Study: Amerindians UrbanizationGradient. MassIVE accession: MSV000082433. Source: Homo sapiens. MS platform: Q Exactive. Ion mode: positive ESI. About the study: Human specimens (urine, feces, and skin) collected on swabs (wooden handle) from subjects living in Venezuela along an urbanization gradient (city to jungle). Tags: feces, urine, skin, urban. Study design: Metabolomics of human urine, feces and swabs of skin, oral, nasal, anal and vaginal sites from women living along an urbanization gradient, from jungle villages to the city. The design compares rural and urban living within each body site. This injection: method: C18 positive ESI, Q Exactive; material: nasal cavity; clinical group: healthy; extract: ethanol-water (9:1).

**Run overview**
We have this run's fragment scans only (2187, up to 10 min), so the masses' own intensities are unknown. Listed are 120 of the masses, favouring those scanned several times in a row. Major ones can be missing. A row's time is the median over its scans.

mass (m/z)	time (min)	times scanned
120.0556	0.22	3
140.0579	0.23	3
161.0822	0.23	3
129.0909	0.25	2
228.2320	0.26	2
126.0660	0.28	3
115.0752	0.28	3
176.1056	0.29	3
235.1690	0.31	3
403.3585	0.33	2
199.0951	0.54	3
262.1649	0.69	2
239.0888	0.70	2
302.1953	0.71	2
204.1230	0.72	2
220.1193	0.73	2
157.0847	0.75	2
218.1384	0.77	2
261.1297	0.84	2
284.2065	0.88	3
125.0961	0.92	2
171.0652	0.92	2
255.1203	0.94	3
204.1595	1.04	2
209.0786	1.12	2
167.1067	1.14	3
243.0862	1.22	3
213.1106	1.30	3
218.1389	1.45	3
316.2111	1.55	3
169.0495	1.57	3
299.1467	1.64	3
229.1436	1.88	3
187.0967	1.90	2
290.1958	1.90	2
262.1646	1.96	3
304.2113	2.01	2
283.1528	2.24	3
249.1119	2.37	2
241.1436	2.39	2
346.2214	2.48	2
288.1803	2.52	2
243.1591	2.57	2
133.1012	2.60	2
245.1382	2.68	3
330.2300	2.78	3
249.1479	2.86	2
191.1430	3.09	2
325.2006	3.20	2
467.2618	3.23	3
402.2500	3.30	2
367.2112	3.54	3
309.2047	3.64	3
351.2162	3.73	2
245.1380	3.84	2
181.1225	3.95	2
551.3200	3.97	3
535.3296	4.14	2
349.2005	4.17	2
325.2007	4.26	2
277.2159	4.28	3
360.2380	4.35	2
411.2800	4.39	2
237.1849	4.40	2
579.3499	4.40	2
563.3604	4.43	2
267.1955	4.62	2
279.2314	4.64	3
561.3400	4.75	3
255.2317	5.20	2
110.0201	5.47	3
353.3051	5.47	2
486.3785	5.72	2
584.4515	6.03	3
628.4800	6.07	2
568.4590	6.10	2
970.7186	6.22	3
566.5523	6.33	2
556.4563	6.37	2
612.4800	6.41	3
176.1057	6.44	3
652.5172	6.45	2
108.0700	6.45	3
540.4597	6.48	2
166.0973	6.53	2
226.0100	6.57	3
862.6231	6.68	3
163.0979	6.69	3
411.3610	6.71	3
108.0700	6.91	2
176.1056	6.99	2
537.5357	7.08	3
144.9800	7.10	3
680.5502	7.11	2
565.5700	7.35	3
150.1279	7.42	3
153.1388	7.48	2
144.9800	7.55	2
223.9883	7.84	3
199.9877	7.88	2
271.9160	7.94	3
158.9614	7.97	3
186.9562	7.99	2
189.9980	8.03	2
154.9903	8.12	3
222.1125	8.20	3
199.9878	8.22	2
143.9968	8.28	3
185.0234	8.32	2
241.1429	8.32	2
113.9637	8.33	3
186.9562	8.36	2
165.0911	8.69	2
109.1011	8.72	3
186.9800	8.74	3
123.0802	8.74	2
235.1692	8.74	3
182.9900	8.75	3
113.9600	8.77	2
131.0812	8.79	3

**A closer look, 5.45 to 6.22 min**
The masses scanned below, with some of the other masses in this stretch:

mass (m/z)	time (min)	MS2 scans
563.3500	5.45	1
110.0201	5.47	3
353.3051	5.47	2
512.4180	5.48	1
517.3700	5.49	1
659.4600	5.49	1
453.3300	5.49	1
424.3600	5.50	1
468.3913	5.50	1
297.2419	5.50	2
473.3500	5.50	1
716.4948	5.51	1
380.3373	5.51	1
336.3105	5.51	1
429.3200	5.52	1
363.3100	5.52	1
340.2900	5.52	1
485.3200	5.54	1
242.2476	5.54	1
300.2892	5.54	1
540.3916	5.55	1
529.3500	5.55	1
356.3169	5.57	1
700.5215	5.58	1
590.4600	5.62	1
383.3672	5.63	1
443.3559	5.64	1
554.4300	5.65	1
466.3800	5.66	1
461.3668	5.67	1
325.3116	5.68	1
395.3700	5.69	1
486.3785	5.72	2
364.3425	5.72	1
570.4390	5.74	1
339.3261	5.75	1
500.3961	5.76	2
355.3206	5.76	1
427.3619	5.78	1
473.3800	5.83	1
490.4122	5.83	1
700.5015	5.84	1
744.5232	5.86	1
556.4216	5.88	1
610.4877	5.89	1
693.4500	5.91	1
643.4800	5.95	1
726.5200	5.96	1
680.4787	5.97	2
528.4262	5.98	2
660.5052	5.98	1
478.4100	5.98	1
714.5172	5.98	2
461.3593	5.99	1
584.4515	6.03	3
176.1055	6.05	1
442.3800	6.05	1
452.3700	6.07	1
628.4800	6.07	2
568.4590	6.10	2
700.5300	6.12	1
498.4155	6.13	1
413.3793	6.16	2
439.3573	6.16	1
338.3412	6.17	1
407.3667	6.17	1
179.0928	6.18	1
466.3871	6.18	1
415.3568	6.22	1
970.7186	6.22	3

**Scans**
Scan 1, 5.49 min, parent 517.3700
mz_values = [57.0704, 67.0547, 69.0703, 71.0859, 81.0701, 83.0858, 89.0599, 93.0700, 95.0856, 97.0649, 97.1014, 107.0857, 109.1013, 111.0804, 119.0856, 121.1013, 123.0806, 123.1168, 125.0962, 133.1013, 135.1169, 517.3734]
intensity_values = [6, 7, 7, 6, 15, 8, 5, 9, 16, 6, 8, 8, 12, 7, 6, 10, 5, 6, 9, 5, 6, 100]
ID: Best ion formula, uncertain: C28H53O8+. A better scan would help confirm this.
Annotated peaks:
  57.0704 = C4H9+
  67.0547 = C5H7+
  69.0703 = C5H9+
  71.0859 = C5H11+
  81.0701 = C6H9+
  83.0858 = C6H11+
  93.0700 = C7H9+
  95.0856 = C7H11+
  97.0649 = C6H9O+
  97.1014 = C7H13+
  107.0857 = C8H11+
  109.1013 = C8H13+
  111.0804 = C7H11O+
  119.0856 = C9H11+
  123.1168 = C9H15+
  135.1169 = C10H15+
  517.3734 = C28H53O8+ precursor

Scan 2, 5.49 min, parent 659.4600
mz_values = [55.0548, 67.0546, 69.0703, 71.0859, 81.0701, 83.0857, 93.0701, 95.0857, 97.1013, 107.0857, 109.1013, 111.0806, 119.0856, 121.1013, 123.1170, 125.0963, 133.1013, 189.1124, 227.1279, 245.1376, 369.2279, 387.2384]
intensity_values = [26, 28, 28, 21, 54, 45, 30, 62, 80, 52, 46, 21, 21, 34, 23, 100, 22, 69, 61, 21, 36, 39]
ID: By mass alone: 123.1170 C9H15+, 119.0856 C9H11+, 109.1013 C8H13+, 107.0857 C8H11+, 97.1013 C7H13+, 95.0857 C7H11+, 93.0701 C7H9+, 83.0857 C6H11+, 81.0701 C6H9+, 71.0859 C5H11+, 69.0703 C5H9+, 67.0546 C5H7+, 55.0548 C4H7+.

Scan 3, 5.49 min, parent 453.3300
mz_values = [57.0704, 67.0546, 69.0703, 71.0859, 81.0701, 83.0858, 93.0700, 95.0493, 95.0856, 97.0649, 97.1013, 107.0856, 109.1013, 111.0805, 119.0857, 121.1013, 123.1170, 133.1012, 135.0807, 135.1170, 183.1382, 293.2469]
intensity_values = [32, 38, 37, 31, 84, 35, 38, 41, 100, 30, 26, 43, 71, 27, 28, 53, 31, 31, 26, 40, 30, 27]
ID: Candidate ion formulas, none certain: C25H45N2O5+ 0.55. The first would be C25H44N2O5 as [M+H]+. Assuming C25H45N2O5+: peaks explained: 293.2469 C19H33O2+, 183.1382 C11H19O2+, 135.1170 C10H15+, 123.1170 C9H15+, 119.0857 C9H11+, 111.0805 C7H11O+, 109.1013 C8H13+, 107.0856 C8H11+, 97.1013 C7H13+, 97.0649 C6H9O+, 95.0856 C7H11+, 95.0493 C6H7O+, 93.0700 C7H9+, 83.0858 C6H11+, 81.0701 C6H9+, 71.0859 C5H11+, 69.0703 C5H9+, 67.0546 C5H7+, 57.0704 C4H9+.

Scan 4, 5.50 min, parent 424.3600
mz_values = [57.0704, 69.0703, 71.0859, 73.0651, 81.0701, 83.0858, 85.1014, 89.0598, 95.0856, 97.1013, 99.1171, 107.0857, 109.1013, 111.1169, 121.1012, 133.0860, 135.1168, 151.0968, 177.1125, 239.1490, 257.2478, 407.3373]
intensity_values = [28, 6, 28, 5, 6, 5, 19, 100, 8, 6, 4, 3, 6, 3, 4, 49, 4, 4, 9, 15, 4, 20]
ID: [M+NH4]+ of C22H46O6; a weak lead is Laureth-5, CCCCCCCCCCCCOCCOCCOCCOCCOCCO or something close to it. Class: Organooxygen compounds.
Annotated peaks:
  57.0704 = C4H9+
  69.0703 = C5H9+
  71.0859 = C5H11+
  73.0651 = C4H9O+
  81.0701 = C6H9+
  83.0858 = C6H11+
  85.1014 = C6H13+
  95.0856 = C7H11+
  97.1013 = C7H13+
  109.1013 = C8H13+
  151.0968 = C6H15O4+
  239.1490 = C10H23O6+ (loss of C12H27N)
  407.3373 = C22H47O6+ (loss of NH3)

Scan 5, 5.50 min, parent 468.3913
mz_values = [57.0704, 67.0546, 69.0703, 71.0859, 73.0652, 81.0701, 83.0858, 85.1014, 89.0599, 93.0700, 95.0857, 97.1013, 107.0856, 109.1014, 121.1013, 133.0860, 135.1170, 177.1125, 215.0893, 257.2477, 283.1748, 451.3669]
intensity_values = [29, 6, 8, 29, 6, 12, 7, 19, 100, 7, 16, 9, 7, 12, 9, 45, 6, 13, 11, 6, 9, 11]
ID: [M+NH4]+ of C24H50O7; a weak lead is Hexaethylene glycol monododecyl ether, CCCCCCCCCCCCOCCOCCOCCOCCOCCOCCO or something close to it. Class: Organooxygen compounds.
Annotated peaks:
  57.0704 = C4H9+
  67.0546 = C5H7+
  69.0703 = C5H9+
  71.0859 = C5H11+
  73.0652 = C4H9O+
  81.0701 = C6H9+
  83.0858 = C6H11+
  85.1014 = C6H13+
  93.0700 = C7H9+
  95.0857 = C7H11+
  97.1013 = C7H13+
  107.0856 = C8H11+
  109.1014 = C8H13+
  135.1170 = C10H15+
  257.2477 = C16H33O2+
  283.1748 = C12H27O7+ (loss of C12H27N)

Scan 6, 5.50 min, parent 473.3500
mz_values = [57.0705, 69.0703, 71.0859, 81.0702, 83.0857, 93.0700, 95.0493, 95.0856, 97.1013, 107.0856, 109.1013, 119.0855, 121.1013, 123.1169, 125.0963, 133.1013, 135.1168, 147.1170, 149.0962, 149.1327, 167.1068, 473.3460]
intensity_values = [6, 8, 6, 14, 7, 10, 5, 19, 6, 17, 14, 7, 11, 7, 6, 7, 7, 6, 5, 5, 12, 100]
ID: Comes out with scan 5, and together they fit one molecule, C24H50O7, as [M+NH4]+ there and [M+Na]+ here. Without that clue: Candidate ion formulas, none certain: C26H49O7+ 0.20. By mass alone: 149.1327 C11H17+, 147.1170 C11H15+, 135.1168 C10H15+, 123.1169 C9H15+, 119.0855 C9H11+, 109.1013 C8H13+, 107.0856 C8H11+, 97.1013 C7H13+, 95.0856 C7H11+, 93.0700 C7H9+, 83.0857 C6H11+, 81.0702 C6H9+, 71.0859 C5H11+, 69.0703 C5H9+, 57.0705 C4H9+.

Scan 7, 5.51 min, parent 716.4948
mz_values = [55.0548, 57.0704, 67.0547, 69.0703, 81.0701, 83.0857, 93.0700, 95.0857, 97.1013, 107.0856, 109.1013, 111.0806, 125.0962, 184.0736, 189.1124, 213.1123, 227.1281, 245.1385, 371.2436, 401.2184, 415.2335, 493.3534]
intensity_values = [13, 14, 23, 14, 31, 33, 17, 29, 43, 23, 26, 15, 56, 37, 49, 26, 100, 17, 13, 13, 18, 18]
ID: Candidate ion formulas, none certain: C38H70NO11+ 0.17. By mass alone: 109.1013 C8H13+, 107.0856 C8H11+, 97.1013 C7H13+, 95.0857 C7H11+, 93.0700 C7H9+, 83.0857 C6H11+, 81.0701 C6H9+, 69.0703 C5H9+, 67.0547 C5H7+, 57.0704 C4H9+, 55.0548 C4H7+.

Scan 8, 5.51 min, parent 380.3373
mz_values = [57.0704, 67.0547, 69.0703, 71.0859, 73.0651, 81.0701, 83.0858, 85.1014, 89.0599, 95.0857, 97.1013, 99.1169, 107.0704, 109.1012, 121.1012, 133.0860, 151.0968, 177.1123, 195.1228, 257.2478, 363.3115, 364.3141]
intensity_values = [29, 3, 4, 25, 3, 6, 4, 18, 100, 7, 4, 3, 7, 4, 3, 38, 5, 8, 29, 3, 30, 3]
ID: [M+NH4]+ of C20H42O5; probably 3,6,9,12-Tetraoxatetracosan-1-ol, CCCCCCCCCCCCOCCOCCOCCOCCO or a near isomer. Class: Organooxygen compounds.
Annotated peaks:
  57.0704 = C4H9+
  69.0703 = C5H9+
  71.0859 = C5H11+
  81.0701 = C6H9+
  83.0858 = C6H11+
  85.1014 = C6H13+
  95.0857 = C7H11+
  97.1013 = C7H13+
  107.0704 = C4H11O3+
  151.0968 = C6H15O4+
  195.1228 = C8H19O5+ (loss of C12H27N)
  363.3115 = C20H43O5+ (loss of NH3)

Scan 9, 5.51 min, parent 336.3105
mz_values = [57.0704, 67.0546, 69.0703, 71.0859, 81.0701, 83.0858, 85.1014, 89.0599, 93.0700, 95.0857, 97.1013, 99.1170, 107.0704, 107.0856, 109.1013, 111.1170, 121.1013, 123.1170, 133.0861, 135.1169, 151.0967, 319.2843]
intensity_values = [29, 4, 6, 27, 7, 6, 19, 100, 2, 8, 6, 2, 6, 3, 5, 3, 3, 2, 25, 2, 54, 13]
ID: [M+NH4]+ of C18H38O4; probably Triethylene Glycol Monododecyl Ether, CCCCCCCCCCCCOCCOCCOCCO or a near isomer.
Annotated peaks:
  57.0704 = C4H9+
  69.0703 = C5H9+
  71.0859 = C5H11+
  81.0701 = C6H9+
  83.0858 = C6H11+
  85.1014 = C6H13+
  95.0857 = C7H11+
  97.1013 = C7H13+
  107.0704 = C4H11O3+
  109.1013 = C8H13+
  151.0967 = C6H15O4+ (loss of C12H27N)
  319.2843 = C18H39O4+ (loss of NH3)

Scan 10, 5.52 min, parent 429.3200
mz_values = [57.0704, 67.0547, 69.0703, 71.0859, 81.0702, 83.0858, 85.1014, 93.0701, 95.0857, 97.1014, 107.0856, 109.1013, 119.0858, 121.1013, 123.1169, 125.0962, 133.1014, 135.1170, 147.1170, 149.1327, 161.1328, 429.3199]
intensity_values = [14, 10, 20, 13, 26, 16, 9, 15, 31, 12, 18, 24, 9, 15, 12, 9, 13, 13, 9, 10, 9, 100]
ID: Best ion formula, uncertain: C22H46NaO6+. A better scan would help confirm this.
Annotated peaks:
  57.0704 = C4H9+
  67.0547 = C5H7+
  69.0703 = C5H9+
  71.0859 = C5H11+
  81.0702 = C6H9+
  83.0858 = C6H11+
  85.1014 = C6H13+
  93.0701 = C7H9+
  95.0857 = C7H11+
  97.1014 = C7H13+
  107.0856 = C8H11+
  109.1013 = C8H13+
  119.0858 = C9H11+
  123.1169 = C9H15+
  135.1170 = C10H15+
  147.1170 = C11H15+
  149.1327 = C11H17+
  161.1328 = C12H17+
  429.3199 = C22H46NaO6+ precursor

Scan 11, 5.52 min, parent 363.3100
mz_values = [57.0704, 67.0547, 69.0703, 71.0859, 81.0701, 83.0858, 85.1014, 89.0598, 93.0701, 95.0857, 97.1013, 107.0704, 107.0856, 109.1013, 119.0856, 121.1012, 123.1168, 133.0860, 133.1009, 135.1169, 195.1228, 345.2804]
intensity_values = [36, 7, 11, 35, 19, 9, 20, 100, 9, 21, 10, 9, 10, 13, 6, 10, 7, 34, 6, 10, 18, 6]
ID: Comes out with scan 8, and together they fit one molecule, C20H42O5, as [M+NH4]+ there and [M+H]+ here. [M+H]+ of C20H42O5; a weak lead is 3,6,9,12-Tetraoxatetracosan-1-ol, CCCCCCCCCCCCOCCOCCOCCOCCO or something close to it. Class: Organooxygen compounds.
Annotated peaks:
  57.0704 = C4H9+
  67.0547 = C5H7+
  69.0703 = C5H9+
  71.0859 = C5H11+
  81.0701 = C6H9+
  83.0858 = C6H11+
  85.1014 = C6H13+
  93.0701 = C7H9+
  95.0857 = C7H11+
  97.1013 = C7H13+
  107.0704 = C4H11O3+
  107.0856 = C8H11+
  109.1013 = C8H13+
  119.0856 = C9H11+
  123.1168 = C9H15+
  135.1169 = C10H15+
  195.1228 = C8H19O5+ (loss of C12H24)

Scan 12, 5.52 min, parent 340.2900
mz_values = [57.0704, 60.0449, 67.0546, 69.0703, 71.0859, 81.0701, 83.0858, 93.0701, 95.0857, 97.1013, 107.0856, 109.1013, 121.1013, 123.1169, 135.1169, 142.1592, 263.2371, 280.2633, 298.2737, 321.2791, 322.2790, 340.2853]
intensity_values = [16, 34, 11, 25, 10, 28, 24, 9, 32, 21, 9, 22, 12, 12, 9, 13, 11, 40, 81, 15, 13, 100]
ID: Losses from the precursor: H2O to 322.2790. By mass alone: 135.1169 C10H15+, 123.1169 C9H15+, 109.1013 C8H13+, 107.0856 C8H11+, 97.1013 C7H13+, 95.0857 C7H11+, 93.0701 C7H9+, 83.0858 C6H11+, 81.0701 C6H9+, 71.0859 C5H11+, 69.0703 C5H9+, 67.0546 C5H7+, 60.0449 C2H6NO+, 57.0704 C4H9+.

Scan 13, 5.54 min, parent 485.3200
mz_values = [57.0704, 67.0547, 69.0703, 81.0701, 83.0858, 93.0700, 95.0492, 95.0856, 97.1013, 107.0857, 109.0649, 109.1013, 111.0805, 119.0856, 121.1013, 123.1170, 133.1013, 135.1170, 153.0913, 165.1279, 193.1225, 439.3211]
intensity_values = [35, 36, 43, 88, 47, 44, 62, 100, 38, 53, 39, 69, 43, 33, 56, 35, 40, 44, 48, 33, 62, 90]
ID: By mass alone: 165.1279 C11H17O+, 135.1170 C10H15+, 123.1170 C9H15+, 119.0856 C9H11+, 109.1013 C8H13+, 107.0857 C8H11+, 97.1013 C7H13+, 95.0856 C7H11+, 93.0700 C7H9+, 83.0858 C6H11+, 81.0701 C6H9+, 69.0703 C5H9+, 67.0547 C5H7+, 57.0704 C4H9+.

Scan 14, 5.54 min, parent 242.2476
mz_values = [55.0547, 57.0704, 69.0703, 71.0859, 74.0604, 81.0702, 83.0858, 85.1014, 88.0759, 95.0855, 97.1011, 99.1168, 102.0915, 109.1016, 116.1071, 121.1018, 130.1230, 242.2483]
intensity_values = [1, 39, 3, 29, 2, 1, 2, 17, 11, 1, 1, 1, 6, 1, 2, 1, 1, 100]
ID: Likely formula C15H31NO ([M+H]+, ion C15H32NO+).
Annotated peaks:
  57.0704 = C4H9+ (loss of C11H23NO)
  69.0703 = C5H9+ (loss of C10H23NO)
  71.0859 = C5H11+ (loss of C10H21NO)
  74.0604 = C3H8NO+ (loss of C12H24)
  83.0858 = C6H11+ (loss of C9H21NO)
  85.1014 = C6H13+ (loss of C9H19NO)
  88.0759 = C4H10NO+ (loss of C11H22)
  102.0915 = C5H12NO+ (loss of C10H20)
  116.1071 = C6H14NO+ (loss of C9H18)
  242.2483 = C15H32NO+ precursor

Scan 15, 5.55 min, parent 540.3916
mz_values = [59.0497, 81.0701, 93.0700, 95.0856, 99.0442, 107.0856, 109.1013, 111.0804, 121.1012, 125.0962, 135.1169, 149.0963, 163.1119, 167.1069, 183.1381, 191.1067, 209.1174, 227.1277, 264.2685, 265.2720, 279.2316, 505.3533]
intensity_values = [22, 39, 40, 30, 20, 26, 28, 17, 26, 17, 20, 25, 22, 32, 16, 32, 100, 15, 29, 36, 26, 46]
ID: Best ion formula, uncertain: C30H54NO7+.
Annotated peaks:
  59.0497 = C3H7O+
  81.0701 = C6H9+
  93.0700 = C7H9+
  95.0856 = C7H11+
  99.0442 = C5H7O2+
  107.0856 = C8H11+
  109.1013 = C8H13+
  111.0804 = C7H11O+
  135.1169 = C10H15+
  163.1119 = C11H15O+
  167.1069 = C10H15O2+
  183.1381 = C11H19O2+
  191.1067 = C12H15O2+
  209.1174 = C12H17O3+
  227.1277 = C12H19O4+
  264.2685 = C18H34N+
  279.2316 = C18H31O2+
  505.3533 = C30H49O6+ (loss of H2O + NH3)

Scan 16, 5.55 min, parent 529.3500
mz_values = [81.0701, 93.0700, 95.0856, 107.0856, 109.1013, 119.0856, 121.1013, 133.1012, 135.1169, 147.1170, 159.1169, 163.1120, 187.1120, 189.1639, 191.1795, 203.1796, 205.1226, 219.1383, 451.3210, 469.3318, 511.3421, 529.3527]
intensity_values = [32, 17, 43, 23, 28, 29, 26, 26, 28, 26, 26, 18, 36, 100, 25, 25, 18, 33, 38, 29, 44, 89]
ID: Likely formula C30H50O6 ([M+Na]+, ion C30H50NaO6+). A better scan would help confirm this.
Annotated peaks:
  81.0701 = C6H9+
  93.0700 = C7H9+
  95.0856 = C7H11+
  107.0856 = C8H11+
  109.1013 = C8H13+
  119.0856 = C9H11+
  135.1169 = C10H15+
  147.1170 = C11H15+
  159.1169 = C12H15+
  163.1120 = C11H15O+
  187.1120 = C13H15O+
  189.1639 = C14H21+
  191.1795 = C14H23+
  203.1796 = C15H23+
  205.1226 = C13H17O2+
  219.1383 = C14H19O2+
  511.3421 = C30H48NaO5+ (loss of H2O)
  529.3527 = C30H50NaO6+ precursor

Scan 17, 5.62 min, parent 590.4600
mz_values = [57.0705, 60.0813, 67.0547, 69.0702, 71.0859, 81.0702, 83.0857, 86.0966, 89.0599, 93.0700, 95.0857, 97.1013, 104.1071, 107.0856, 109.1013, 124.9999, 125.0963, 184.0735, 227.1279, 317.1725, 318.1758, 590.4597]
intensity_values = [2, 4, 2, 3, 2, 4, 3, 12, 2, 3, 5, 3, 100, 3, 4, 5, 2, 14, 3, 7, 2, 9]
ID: Ion formula C30H65NNaO8+; adduct and structure open. Another ion of the same compound would help confirm this.
Annotated peaks:
  60.0813 = C3H10N+
  81.0702 = C6H9+
  86.0966 = C5H12N+
  95.0857 = C7H11+
  104.1071 = C5H14NO+
  590.4597 = C30H65NNaO8+ precursor

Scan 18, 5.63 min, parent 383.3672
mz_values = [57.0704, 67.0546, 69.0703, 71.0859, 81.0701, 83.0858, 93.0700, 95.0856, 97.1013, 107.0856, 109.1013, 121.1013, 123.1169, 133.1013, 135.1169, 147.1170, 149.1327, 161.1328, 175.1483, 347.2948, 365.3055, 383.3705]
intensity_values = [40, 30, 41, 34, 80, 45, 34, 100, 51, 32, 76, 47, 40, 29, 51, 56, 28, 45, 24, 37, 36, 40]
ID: Ion formula C28H47+; adduct and structure open. Class: Steroids and steroid derivatives.
Ranked candidates:
  Campesterol, CC(C)C(C)CCC(C)C1CCC2C3CC=C4CC(O)CCC4(C)C3CCC12C as [M+H-H2O]+ 0.26
  6alpha-hydroxycampestanol, CC(C)C(C)CCC(C)C1CCC2C3CC(O)C4CC(O)CCC4(C)C3CCC12C as [M+H-2H2O]+ 0.04
  not listed 0.70
Annotated peaks:
  57.0704 = C4H9+
  67.0546 = C5H7+
  69.0703 = C5H9+
  71.0859 = C5H11+
  81.0701 = C6H9+
  83.0858 = C6H11+
  93.0700 = C7H9+
  95.0856 = C7H11+
  97.1013 = C7H13+
  107.0856 = C8H11+
  109.1013 = C8H13+
  123.1169 = C9H15+
  135.1169 = C10H15+
  147.1170 = C11H15+
  149.1327 = C11H17+
  161.1328 = C12H17+
  175.1483 = C13H19+
  383.3705 = C28H47+ precursor

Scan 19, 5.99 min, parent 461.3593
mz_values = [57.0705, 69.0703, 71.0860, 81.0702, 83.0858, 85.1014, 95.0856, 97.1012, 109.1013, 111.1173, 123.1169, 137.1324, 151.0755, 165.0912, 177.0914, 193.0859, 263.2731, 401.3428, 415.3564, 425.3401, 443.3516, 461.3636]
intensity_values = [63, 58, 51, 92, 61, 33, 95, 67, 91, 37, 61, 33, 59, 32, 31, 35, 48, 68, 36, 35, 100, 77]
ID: Ion formula C29H49O4+; adduct and structure open.
Annotated peaks:
  57.0705 = C4H9+
  69.0703 = C5H9+
  71.0860 = C5H11+
  81.0702 = C6H9+
  83.0858 = C6H11+
  85.1014 = C6H13+
  95.0856 = C7H11+
  97.1012 = C7H13+
  109.1013 = C8H13+
  111.1173 = C8H15+
  123.1169 = C9H15+
  137.1324 = C10H17+
  151.0755 = C9H11O2+
  165.0912 = C10H13O2+
  177.0914 = C11H13O2+
  193.0859 = C11H13O3+
  263.2731 = C19H35+ (loss of C10H14O4)
  401.3428 = C27H45O2+ (loss of C2H4O2)
  415.3564 = C28H47O2+ (loss of CH2O2)
  425.3401 = C29H45O2+ (loss of 2 H2O)
  443.3516 = C29H47O3+ (loss of H2O)
  461.3636 = C29H49O4+ precursor

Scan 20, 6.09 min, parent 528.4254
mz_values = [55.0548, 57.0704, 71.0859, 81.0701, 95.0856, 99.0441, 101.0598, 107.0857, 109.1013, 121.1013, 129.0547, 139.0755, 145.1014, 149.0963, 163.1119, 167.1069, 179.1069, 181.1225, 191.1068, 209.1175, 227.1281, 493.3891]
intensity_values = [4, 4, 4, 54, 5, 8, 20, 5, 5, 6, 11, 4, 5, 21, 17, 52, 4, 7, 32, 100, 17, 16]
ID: Likely formula C30H54O6 ([M+NH4]+, ion C30H58NO6+).
Annotated peaks:
  57.0704 = C4H9+
  81.0701 = C6H9+
  95.0856 = C7H11+
  99.0441 = C5H7O2+
  101.0598 = C5H9O2+
  107.0857 = C8H11+
  109.1013 = C8H13+
  129.0547 = C6H9O3+
  139.0755 = C8H11O2+
  145.1014 = C11H13+
  163.1119 = C11H15O+
  167.1069 = C10H15O2+
  179.1069 = C11H15O2+
  181.1225 = C11H17O2+
  191.1068 = C12H15O2+
  209.1175 = C12H17O3+
  227.1281 = C12H19O4+
  493.3891 = C30H53O5+ (loss of H2O + NH3)

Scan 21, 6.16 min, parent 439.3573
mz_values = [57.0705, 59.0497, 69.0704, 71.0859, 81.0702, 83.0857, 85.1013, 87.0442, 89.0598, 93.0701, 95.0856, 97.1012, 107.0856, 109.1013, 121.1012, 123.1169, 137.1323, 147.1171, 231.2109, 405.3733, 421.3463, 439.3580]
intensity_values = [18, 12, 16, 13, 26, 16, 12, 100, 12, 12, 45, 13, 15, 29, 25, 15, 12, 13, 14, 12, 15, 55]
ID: Ion formula C30H47O2+; adduct and structure open.
Annotated peaks:
  57.0705 = C4H9+
  59.0497 = C3H7O+
  69.0704 = C5H9+
  71.0859 = C5H11+
  81.0702 = C6H9+
  83.0857 = C6H11+
  85.1013 = C6H13+
  87.0442 = C4H7O2+
  93.0701 = C7H9+
  95.0856 = C7H11+
  97.1012 = C7H13+
  107.0856 = C8H11+
  109.1013 = C8H13+
  123.1169 = C9H15+
  137.1323 = C10H17+
  147.1171 = C11H15+
  231.2109 = C17H27+
  421.3463 = C30H45O+ (loss of H2O)
  439.3580 = C30H47O2+ precursor

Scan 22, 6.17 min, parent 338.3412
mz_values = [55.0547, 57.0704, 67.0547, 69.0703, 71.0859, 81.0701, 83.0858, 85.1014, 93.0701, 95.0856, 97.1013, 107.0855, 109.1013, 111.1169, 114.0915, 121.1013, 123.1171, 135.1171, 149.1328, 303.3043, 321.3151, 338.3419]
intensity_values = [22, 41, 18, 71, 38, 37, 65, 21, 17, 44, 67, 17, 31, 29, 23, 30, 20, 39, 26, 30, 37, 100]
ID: Ion formula C22H44NO+; adduct and structure open. Class: Fatty Acyls.
Annotated peaks:
  55.0547 = C4H7+
  57.0704 = C4H9+
  67.0547 = C5H7+
  69.0703 = C5H9+
  71.0859 = C5H11+
  81.0701 = C6H9+
  83.0858 = C6H11+
  85.1014 = C6H13+
  93.0701 = C7H9+
  95.0856 = C7H11+
  97.1013 = C7H13+
  107.0855 = C8H11+
  109.1013 = C8H13+
  111.1169 = C8H15+
  114.0915 = C6H12NO+
  123.1171 = C9H15+
  135.1171 = C10H15+
  149.1328 = C11H17+
  303.3043 = C22H39+ (loss of H2O + NH3)
  321.3151 = C22H41O+ (loss of NH3)
  338.3419 = C22H44NO+ precursor

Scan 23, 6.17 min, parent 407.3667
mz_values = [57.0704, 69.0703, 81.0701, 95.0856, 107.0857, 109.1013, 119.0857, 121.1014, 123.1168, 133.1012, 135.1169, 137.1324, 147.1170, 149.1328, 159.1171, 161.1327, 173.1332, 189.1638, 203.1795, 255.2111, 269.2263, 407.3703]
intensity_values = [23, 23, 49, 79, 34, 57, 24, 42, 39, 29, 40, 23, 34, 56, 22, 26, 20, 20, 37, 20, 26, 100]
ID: Ion formula C30H47+; adduct and structure open.
Annotated peaks:
  57.0704 = C4H9+
  69.0703 = C5H9+
  81.0701 = C6H9+
  95.0856 = C7H11+
  107.0857 = C8H11+
  109.1013 = C8H13+
  119.0857 = C9H11+
  123.1168 = C9H15+
  135.1169 = C10H15+
  137.1324 = C10H17+
  147.1170 = C11H15+
  149.1328 = C11H17+
  159.1171 = C12H15+
  161.1327 = C12H17+
  173.1332 = C13H17+
  189.1638 = C14H21+
  203.1795 = C15H23+
  255.2111 = C19H27+ (loss of C11H20)
  269.2263 = C20H29+ (loss of C10H18)
  407.3703 = C30H47+ precursor

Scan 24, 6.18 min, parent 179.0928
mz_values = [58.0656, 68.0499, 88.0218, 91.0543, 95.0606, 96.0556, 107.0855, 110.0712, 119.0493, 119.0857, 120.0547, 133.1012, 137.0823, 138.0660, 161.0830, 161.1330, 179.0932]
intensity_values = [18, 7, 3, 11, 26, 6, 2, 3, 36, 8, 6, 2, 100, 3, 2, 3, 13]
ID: Ion formula C8H11N4O+; adduct and structure open.
Annotated peaks:
  58.0656 = C3H8N+ (loss of C5H3N3O)
  68.0499 = C4H6N+ (loss of C4H5N3O)
  95.0606 = C5H7N2+ (loss of C3H4N2O)
  96.0556 = C4H6N3+ (loss of C4H5NO)
  137.0823 = C6H9N4+ (loss of C2H2O)
  179.0932 = C8H11N4O+ precursor

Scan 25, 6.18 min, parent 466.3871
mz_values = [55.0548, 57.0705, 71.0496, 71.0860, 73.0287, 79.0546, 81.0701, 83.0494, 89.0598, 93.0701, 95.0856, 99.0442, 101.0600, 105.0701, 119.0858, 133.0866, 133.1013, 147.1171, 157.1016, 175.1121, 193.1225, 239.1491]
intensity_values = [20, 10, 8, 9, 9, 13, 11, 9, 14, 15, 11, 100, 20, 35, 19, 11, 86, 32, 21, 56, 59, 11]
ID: Likely formula C28H48O4 ([M+NH4]+, ion C28H52NO4+).
Annotated peaks:
  55.0548 = C4H7+
  57.0705 = C4H9+
  71.0496 = C4H7O+
  71.0860 = C5H11+
  73.0287 = C3H5O2+
  79.0546 = C6H7+
  81.0701 = C6H9+
  83.0494 = C5H7O+
  93.0701 = C7H9+
  95.0856 = C7H11+
  99.0442 = C5H7O2+
  101.0600 = C5H9O2+
  105.0701 = C8H9+
  119.0858 = C9H11+
  147.1171 = C11H15+
  157.1016 = C12H13+
  175.1121 = C12H15O+
  193.1225 = C12H17O2+

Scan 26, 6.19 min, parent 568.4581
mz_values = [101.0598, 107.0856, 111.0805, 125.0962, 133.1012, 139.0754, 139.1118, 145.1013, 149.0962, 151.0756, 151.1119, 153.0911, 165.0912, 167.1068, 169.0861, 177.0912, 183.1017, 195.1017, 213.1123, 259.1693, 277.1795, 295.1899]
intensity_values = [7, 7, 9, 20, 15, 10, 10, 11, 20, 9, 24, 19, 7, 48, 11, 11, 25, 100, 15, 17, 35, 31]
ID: Likely formula C33H58O6 ([M+NH4]+, ion C33H62NO6+).
Annotated peaks:
  101.0598 = C5H9O2+
  107.0856 = C8H11+
  111.0805 = C7H11O+
  139.0754 = C8H11O2+
  139.1118 = C9H15O+
  145.1013 = C11H13+
  151.0756 = C9H11O2+
  151.1119 = C10H15O+
  153.0911 = C9H13O2+
  165.0912 = C10H13O2+
  167.1068 = C10H15O2+
  169.0861 = C9H13O3+
  177.0912 = C11H13O2+
  183.1017 = C10H15O3+
  195.1017 = C11H15O3+
  213.1123 = C11H17O4+
  259.1693 = C17H23O2+
  277.1795 = C17H25O3+
  295.1899 = C17H27O4+

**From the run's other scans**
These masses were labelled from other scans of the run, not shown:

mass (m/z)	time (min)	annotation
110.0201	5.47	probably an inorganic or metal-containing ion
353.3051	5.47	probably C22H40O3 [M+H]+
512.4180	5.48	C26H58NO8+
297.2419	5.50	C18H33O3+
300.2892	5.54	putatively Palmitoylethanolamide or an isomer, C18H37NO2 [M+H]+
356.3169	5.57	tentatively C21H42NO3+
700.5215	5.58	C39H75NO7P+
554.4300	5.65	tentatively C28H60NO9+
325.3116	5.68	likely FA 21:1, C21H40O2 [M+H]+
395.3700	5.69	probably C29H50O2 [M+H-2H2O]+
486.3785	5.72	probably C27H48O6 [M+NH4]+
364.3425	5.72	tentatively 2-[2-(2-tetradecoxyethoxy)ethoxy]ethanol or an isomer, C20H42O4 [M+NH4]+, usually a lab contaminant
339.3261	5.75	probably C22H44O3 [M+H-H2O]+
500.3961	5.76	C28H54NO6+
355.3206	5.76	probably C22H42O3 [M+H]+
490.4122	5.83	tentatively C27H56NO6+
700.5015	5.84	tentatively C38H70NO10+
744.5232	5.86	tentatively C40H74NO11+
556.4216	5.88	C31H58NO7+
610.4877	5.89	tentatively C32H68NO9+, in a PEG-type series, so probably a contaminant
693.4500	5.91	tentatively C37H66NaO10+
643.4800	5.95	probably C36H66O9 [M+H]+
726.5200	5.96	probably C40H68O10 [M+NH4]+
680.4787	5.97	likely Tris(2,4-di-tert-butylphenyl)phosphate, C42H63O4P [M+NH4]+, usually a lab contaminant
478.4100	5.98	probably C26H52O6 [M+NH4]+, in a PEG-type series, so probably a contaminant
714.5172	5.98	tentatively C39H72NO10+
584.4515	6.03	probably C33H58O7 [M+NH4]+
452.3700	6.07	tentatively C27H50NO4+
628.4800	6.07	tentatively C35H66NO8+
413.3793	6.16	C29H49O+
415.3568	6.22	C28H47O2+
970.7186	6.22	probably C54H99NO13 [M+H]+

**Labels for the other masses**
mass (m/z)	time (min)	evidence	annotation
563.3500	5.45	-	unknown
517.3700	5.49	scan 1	tentatively C28H53O8+
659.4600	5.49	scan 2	unknown
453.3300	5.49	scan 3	unknown
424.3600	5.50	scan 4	tentatively Laureth-5 or an isomer, C22H46O6 [M+NH4]+, usually a lab contaminant
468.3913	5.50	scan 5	tentatively Hexaethylene glycol monododecyl ether or an isomer, C24H50O7 [M+NH4]+, usually a lab contaminant
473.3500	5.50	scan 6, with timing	probably [M+Na]+ of the molecule that gives 468.3913 (tentatively Hexaethylene glycol monododecyl ether or an isomer), usually a lab contaminant
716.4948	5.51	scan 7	unknown
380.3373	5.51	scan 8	likely 3,6,9,12-Tetraoxatetracosan-1-ol or an isomer, C20H42O5 [M+NH4]+, usually a lab contaminant
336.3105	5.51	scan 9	likely Triethylene Glycol Monododecyl Ether or an isomer, C18H38O4 [M+NH4]+, usually a lab contaminant
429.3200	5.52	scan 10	tentatively C22H46NaO6+
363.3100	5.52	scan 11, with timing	probably [M+H]+ of the molecule that gives 380.3373 (likely 3,6,9,12-Tetraoxatetracosan-1-ol or an isomer), usually a lab contaminant
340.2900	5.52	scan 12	unknown
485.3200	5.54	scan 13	unknown
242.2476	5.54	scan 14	probably C15H31NO [M+H]+
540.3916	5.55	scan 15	tentatively C30H54NO7+
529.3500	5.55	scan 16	probably C30H50O6 [M+Na]+
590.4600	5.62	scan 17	probably C30H65NNaO8+
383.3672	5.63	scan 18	C28H47+
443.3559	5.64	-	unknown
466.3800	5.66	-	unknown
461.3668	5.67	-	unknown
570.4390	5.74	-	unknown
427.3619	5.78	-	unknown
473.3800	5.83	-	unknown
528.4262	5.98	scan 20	probably C30H54O6 [M+NH4]+
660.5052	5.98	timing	probably [M+NH4]+ of the molecule that gives 643.4800 (C36H66O9)
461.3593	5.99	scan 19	C29H49O4+
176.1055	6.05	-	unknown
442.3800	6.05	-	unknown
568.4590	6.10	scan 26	probably C33H58O6 [M+NH4]+
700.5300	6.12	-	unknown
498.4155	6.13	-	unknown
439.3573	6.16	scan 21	C30H47O2+
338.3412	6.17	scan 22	C22H44NO+
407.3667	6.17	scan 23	C30H47+
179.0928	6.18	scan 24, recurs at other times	C8H11N4O+ (perhaps background, or a peak's tail)
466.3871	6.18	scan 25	probably C28H48O4 [M+NH4]+

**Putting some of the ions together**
- At 5.50 min, 2 masses probably come from one molecule, tentatively Hexaethylene glycol monododecyl ether or an isomer (C24H50O7), usually a lab contaminant: 468.3913 [M+NH4]+ and 473.3500 [M+Na]+.
- At 5.51 min, 2 masses probably come from one molecule, likely 3,6,9,12-Tetraoxatetracosan-1-ol or an isomer (C20H42O5), usually a lab contaminant: 380.3373 [M+NH4]+ and 363.3100 [M+H]+.
- At 5.95 min, 2 masses probably come from one molecule, C36H66O9: 643.4800 [M+H]+ and 660.5052 [M+NH4]+.